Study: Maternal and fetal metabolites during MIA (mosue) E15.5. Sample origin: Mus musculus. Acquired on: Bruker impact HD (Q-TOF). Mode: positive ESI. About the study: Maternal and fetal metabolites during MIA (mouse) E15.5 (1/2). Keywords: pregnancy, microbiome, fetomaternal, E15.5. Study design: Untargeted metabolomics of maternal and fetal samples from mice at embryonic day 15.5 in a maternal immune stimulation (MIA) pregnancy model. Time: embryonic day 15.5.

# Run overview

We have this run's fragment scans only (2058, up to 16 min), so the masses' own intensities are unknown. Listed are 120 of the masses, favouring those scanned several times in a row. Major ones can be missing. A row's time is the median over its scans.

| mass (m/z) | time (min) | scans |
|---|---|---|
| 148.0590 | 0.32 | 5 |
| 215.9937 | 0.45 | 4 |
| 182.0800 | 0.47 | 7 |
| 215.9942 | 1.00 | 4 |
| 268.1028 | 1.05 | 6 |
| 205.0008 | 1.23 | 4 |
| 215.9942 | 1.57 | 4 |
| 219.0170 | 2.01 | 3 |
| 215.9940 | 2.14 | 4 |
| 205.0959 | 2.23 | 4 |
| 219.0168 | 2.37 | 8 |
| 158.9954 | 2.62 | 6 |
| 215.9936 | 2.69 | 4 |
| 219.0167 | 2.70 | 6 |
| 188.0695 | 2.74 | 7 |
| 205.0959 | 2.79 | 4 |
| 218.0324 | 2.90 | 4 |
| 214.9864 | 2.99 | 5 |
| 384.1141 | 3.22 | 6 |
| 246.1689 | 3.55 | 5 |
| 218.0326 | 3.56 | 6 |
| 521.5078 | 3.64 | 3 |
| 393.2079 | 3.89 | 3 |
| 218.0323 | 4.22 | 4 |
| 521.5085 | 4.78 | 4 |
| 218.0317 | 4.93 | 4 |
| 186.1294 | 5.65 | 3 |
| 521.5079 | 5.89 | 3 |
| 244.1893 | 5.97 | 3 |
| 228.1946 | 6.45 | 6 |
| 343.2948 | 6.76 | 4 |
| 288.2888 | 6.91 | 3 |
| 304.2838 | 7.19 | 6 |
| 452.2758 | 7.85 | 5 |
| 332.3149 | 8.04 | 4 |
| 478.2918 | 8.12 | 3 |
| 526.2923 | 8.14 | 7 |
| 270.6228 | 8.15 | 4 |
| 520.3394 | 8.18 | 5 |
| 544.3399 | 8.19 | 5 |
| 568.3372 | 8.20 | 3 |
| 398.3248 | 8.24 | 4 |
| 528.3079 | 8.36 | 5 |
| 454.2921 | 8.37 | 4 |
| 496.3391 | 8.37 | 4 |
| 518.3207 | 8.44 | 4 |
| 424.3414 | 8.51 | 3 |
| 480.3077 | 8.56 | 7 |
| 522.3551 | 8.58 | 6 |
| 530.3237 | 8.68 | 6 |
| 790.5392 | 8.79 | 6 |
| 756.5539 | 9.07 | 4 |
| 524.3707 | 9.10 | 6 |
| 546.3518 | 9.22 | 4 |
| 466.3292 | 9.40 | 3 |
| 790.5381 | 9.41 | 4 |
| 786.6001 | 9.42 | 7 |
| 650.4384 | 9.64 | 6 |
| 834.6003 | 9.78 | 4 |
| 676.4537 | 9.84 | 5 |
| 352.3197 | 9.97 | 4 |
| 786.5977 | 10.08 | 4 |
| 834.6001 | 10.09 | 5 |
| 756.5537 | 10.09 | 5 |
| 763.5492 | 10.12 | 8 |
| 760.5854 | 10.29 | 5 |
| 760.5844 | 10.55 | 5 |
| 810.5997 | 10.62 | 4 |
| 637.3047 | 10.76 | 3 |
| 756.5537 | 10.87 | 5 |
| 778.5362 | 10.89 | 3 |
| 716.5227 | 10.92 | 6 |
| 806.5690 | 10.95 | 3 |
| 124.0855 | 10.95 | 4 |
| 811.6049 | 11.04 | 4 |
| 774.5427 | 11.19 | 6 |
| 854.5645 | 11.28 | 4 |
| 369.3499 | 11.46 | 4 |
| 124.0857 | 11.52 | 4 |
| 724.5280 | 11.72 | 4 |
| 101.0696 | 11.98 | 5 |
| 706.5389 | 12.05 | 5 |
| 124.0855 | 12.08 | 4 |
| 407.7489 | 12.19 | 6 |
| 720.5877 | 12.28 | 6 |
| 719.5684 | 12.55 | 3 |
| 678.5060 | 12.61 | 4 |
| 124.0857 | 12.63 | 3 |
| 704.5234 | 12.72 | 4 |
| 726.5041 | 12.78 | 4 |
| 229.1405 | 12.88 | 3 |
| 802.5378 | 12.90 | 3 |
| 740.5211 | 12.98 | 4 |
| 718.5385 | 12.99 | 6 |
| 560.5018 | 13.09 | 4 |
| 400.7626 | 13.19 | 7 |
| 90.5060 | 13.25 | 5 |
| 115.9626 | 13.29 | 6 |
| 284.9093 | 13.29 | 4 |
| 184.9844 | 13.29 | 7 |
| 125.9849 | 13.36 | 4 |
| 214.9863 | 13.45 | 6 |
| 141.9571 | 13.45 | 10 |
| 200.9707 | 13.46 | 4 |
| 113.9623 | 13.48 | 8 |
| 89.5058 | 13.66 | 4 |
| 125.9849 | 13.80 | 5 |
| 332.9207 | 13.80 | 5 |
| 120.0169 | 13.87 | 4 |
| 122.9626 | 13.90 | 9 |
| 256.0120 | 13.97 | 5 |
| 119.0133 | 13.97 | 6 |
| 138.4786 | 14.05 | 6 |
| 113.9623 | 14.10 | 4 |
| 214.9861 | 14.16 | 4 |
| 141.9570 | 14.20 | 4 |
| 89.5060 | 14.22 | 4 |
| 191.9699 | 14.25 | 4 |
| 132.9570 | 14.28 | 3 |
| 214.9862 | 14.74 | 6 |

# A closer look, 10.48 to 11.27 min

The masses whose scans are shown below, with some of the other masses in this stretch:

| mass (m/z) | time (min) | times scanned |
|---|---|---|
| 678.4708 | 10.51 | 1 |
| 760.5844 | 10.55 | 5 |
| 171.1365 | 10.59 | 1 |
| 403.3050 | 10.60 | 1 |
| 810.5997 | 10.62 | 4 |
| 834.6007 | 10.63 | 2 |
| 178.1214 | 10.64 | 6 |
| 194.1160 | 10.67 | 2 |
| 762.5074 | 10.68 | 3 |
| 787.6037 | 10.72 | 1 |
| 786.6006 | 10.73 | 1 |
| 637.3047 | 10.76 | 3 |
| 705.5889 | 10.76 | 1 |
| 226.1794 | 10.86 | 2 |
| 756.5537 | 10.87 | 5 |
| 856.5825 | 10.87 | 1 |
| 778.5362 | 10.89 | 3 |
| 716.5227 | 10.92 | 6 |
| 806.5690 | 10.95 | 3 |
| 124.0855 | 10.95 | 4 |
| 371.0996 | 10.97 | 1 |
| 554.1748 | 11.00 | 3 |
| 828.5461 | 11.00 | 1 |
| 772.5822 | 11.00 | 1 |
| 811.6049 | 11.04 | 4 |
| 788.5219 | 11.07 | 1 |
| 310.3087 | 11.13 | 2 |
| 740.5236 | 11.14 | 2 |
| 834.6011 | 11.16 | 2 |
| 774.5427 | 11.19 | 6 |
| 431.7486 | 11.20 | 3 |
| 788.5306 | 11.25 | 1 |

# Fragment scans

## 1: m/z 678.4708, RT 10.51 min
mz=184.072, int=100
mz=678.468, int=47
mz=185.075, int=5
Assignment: Likely formula C35H68NO9P ([M+H]+, ion C35H69NO9P+). Likely class: Glycerophospholipids.
Peak formulas, by exact mass:
  184.072 C5H15NO4P+
  678.468 precursor

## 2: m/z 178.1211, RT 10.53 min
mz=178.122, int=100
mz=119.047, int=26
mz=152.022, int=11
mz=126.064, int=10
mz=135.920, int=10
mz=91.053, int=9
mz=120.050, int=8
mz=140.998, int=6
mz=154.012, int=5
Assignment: The ion is C11H16NO+. A better scan would help confirm this.

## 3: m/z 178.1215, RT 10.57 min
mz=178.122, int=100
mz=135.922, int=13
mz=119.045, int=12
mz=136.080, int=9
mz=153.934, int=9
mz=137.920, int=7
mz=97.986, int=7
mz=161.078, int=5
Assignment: The ion is C11H16NO+. A better scan would help confirm this.

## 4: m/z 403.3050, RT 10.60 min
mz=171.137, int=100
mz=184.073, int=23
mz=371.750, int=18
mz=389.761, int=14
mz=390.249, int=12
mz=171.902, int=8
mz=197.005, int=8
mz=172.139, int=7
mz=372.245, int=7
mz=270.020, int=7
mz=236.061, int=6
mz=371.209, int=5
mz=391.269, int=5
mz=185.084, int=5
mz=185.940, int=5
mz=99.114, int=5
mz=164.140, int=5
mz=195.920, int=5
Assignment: Tentatively Triethylene glycol bis(2-ethylhexanoate), CCCCC(CC)C(=O)OCCOCCOCCOC(=O)C(CC)CCCC or a related isomer (C22H42O6, [M+H]+).
Possible structures for C22H42O6 [M+H]+ (probability):
  Triethylene glycol bis(2-ethylhexanoate), CCCCC(CC)C(=O)OCCOCCOCCOC(=O)C(CC)CCCC (0.15)
  not listed (0.85)
Peak formulas, by exact mass:
  171.137 C10H19O2+

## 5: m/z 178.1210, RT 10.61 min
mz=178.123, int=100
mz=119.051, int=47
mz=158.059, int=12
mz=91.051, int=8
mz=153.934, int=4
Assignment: Ion formula probably C11H16NO+. A better scan would help confirm this.

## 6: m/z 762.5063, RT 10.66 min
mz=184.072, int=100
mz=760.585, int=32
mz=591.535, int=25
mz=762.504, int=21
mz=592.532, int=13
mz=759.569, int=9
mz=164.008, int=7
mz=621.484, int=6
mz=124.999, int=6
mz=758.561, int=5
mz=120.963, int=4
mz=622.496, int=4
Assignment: Ion formula probably C41H74NNaO8P+. This ion alone may not settle the call.
Peak formulas, by exact mass:
  164.008 C2H8NNaO4P+
  591.535 C38H71O4+
  762.504 precursor

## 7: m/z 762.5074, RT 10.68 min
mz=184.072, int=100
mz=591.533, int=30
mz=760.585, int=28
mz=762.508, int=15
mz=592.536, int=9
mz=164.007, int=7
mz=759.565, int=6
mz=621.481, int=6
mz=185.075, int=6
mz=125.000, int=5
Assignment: Ion formula probably C41H74NNaO8P+. This ion alone may not settle the call.
Peak formulas, by exact mass:
  164.007 C2H8NNaO4P+
  621.481 C39H66NaO4+
  762.508 precursor

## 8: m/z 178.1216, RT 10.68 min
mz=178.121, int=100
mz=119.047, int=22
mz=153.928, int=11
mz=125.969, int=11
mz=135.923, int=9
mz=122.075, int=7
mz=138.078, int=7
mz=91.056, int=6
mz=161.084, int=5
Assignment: Ion formula probably C11H16NO+. A better scan would help confirm this.

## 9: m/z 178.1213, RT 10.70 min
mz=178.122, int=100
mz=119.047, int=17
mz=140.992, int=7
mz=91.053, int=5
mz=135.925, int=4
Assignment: Ion formula probably C11H16NO+. A better scan would help confirm this.

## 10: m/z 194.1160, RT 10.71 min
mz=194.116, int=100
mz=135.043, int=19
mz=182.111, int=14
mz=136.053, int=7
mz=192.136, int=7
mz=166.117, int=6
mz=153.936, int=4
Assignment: Ion formula probably C11H16NO2+. A better scan would help confirm this.

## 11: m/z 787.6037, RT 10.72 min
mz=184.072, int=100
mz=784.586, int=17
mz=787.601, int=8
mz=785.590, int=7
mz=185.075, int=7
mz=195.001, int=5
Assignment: The ion is C44H85NO8P+. Likely class: Glycerophospholipids. The selected precursor is its M+1 isotope peak.

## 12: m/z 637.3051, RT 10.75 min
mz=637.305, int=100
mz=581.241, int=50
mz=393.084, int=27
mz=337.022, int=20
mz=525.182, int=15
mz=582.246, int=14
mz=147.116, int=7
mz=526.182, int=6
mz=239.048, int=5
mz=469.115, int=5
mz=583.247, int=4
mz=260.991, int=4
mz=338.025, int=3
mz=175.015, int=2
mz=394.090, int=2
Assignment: Ion formula probably C33H51O8P2+.
Possible structures for C33H50O8P2 [M+H]+ (probability):
  CC(C)(C)c1ccc(OP2(=O)OCC3(CO2)COP(=O)(Oc2ccc(C(C)(C)C)cc2C(C)(C)C)OC3)c(C(C)(C)C)c1 (0.31)
  not listed (0.69)
Peak formulas, by exact mass:
  147.116 C11H15+
  175.015 C6H8O4P+
  260.991 C5H11O8P2+
  393.084 C15H23O8P2+
  469.115 C21H27O8P2+
  526.182 C25H36O8P2+•
  581.241 C29H43O8P2+ (loss of C4H8)
  637.305 precursor

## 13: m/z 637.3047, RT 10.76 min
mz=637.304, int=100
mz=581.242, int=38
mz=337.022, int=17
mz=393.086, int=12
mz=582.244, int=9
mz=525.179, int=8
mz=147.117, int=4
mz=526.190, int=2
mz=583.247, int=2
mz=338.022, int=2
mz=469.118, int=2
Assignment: Ion formula probably C33H51O8P2+.
Possible structures for C33H50O8P2 [M+H]+ (probability):
  CC(C)(C)c1ccc(OP2(=O)OCC3(CO2)COP(=O)(Oc2ccc(C(C)(C)C)cc2C(C)(C)C)OC3)c(C(C)(C)C)c1 (0.31)
  not listed (0.69)
Peak formulas, by exact mass:
  147.117 C11H15+
  337.022 C11H15O8P2+
  393.086 C15H23O8P2+
  469.118 C21H27O8P2+
  525.179 C25H35O8P2+
  581.242 C29H43O8P2+ (loss of C4H8)
  637.304 precursor

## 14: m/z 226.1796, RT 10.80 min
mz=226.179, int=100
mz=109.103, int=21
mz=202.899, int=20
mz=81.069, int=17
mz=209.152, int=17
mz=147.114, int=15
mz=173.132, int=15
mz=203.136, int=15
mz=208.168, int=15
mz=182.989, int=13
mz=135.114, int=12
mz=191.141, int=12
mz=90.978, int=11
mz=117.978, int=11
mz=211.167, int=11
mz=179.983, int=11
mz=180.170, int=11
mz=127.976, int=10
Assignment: The ion is C13H24NO2+.

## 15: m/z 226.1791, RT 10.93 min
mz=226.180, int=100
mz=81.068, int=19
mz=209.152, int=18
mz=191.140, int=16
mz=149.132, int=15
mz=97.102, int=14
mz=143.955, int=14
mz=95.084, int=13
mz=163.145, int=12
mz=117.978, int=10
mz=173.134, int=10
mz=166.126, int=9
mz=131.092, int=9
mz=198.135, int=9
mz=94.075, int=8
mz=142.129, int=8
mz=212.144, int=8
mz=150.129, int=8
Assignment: Ion formula probably C13H24NO2+.

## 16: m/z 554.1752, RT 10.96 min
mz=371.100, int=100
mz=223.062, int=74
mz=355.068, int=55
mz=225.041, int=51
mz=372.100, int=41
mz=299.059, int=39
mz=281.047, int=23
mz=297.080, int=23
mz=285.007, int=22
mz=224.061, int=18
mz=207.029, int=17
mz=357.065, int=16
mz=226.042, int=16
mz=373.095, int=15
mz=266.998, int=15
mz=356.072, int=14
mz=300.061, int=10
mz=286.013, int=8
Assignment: Reads as siloxane background ion.

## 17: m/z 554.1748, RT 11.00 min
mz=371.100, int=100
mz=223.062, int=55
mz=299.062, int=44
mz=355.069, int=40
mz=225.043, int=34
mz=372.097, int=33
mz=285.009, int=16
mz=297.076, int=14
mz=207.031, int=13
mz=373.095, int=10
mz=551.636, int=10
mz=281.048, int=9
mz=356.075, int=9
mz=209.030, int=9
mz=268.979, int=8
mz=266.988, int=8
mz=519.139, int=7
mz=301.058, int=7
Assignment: Reads as siloxane background ion.

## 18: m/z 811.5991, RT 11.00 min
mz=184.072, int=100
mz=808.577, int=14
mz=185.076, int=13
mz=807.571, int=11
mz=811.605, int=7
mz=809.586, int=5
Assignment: A weak lead: PC 38:4, C46H84NO8P, [M+H]+. The selected precursor is its M+1 isotope peak.

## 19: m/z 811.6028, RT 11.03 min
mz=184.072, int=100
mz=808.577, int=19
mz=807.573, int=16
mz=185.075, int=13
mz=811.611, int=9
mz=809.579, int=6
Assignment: Probably PC 38:4, C46H84NO8P, as [M+H]+. The selected precursor is its M+1 isotope peak.

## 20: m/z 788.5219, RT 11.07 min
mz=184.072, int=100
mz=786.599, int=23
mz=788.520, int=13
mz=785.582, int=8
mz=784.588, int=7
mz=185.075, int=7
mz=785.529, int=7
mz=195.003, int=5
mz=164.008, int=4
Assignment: Ion formula probably C45H75NO8P+.
Peak formulas, by exact mass:
  184.072 C5H15NO4P+
  195.003 C5H8O6P+
  788.520 precursor

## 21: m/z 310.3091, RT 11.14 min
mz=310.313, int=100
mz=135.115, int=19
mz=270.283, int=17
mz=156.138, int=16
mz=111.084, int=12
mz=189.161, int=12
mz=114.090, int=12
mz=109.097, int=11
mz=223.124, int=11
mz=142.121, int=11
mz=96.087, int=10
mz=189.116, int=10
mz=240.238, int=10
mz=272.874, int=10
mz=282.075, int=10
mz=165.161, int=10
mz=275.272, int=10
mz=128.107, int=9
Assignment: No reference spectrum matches. Formula: undetermined. Neutral losses: H2O + NH3 to 275.272.

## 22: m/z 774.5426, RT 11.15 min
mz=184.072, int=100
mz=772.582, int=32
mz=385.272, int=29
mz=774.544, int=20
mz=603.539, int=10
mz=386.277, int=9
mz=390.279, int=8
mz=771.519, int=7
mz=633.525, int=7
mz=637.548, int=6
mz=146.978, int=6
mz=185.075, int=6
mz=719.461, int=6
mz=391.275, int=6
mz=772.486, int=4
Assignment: Ion formula probably C45H77NO7P+. Likely class: Glycerophospholipids.
Peak formulas, by exact mass:
  184.072 C5H15NO4P+
  390.279 C27H36NO+
  633.525 C43H69O3+
  774.544 precursor

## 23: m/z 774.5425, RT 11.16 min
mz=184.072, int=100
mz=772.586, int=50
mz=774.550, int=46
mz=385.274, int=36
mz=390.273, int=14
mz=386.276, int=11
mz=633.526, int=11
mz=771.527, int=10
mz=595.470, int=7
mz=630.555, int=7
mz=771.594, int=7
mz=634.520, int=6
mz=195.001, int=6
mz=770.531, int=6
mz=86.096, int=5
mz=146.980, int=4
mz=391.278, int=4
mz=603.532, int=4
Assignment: Ion formula probably C45H77NO7P+.
Peak formulas, by exact mass:
  86.096 C5H12N+
  184.072 C5H15NO4P+
  385.274 C25H37O3+
  390.273 C20H41NO4P+
  603.532 C39H71O4+
  634.520 C42H68NO3+

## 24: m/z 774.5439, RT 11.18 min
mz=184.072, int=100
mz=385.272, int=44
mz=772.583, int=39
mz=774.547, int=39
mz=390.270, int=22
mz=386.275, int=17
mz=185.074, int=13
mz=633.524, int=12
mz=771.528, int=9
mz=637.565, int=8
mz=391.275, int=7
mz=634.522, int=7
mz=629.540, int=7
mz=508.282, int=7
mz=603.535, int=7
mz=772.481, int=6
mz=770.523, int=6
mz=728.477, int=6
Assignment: Ion formula probably C45H77NO7P+. Likely class: Glycerophospholipids.
Peak formulas, by exact mass:
  184.072 C5H15NO4P+
  508.282 C27H43NO6P+
  633.524 C43H69O3+
  774.547 precursor

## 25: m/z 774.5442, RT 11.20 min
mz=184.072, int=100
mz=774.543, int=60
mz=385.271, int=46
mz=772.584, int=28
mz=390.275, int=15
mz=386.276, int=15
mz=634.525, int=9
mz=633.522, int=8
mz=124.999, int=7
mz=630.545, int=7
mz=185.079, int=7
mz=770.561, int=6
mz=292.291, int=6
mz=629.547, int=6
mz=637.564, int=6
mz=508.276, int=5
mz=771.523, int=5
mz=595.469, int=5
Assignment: Ion formula probably C45H77NO7P+. Likely class: Glycerophospholipids.
Peak formulas, by exact mass:
  124.999 C2H6O4P+
  184.072 C5H15NO4P+
  185.079 C9H13O4+
  629.547 C41H73O4+
  630.545 C40H72NO4+
  633.522 C43H69O3+
  774.543 precursor

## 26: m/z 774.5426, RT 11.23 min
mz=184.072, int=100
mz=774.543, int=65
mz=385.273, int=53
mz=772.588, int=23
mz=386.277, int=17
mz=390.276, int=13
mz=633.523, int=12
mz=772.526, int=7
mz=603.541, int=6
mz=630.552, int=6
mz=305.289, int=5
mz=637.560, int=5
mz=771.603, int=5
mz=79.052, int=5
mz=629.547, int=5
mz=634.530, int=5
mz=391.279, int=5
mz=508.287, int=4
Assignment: Ion formula probably C45H77NO7P+.
Peak formulas, by exact mass:
  184.072 C5H15NO4P+
  385.273 C25H37O3+
  629.547 C41H73O4+
  633.523 C43H69O3+
  634.530 C39H73NO3P+
  774.543 precursor

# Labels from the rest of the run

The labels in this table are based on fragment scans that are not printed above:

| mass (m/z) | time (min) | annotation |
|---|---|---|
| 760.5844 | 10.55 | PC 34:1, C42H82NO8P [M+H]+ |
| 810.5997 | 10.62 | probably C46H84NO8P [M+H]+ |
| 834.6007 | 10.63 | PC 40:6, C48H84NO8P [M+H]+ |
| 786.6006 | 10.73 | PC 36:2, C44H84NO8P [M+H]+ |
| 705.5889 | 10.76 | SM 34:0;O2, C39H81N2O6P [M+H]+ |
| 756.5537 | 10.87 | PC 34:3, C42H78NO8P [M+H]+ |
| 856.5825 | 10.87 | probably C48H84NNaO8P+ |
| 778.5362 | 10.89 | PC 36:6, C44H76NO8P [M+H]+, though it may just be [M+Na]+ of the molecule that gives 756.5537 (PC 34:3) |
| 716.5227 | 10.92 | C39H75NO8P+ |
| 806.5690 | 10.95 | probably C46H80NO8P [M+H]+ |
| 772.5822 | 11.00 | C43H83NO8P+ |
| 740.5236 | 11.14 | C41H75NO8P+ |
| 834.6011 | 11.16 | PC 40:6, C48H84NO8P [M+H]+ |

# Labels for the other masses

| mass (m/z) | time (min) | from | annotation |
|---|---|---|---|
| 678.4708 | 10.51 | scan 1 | probably C35H68NO9P [M+H]+ |
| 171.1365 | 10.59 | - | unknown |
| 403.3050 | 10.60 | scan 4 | tentatively Triethylene glycol bis(2-ethylhexanoate) or an isomer, C22H42O6 [M+H]+, usually a lab contaminant |
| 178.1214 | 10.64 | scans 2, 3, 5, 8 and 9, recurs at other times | probably C11H16NO+ (perhaps background, or a peak's tail) |
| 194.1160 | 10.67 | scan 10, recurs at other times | tentatively C11H16NO2+ (perhaps background, or a peak's tail) |
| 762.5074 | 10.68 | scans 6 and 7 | tentatively C41H74NNaO8P+ |
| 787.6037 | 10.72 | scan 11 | perhaps an isotope peak of C44H85NO8P+ |
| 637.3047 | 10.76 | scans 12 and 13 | tentatively C33H51O8P2+ |
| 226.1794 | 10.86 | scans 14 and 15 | probably C13H24NO2+ |
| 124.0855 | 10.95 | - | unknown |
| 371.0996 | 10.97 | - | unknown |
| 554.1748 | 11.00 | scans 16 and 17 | probably a siloxane background ion |
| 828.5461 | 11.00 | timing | probably [M+Na]+ of the molecule that gives 806.5690 (C46H80NO8P) |
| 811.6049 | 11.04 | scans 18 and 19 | perhaps an isotope peak of C46H85NO8P+ |
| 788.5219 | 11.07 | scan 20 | tentatively C45H75NO8P+ |
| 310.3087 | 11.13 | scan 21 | unknown |
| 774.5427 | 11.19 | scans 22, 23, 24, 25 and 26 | tentatively C45H77NO7P+ |
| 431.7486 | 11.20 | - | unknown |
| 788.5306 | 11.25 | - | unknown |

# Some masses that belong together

- At 10.95 min, 2 masses probably come from one molecule, C46H80NO8P: 806.5690 [M+H]+ and 828.5461 [M+Na]+.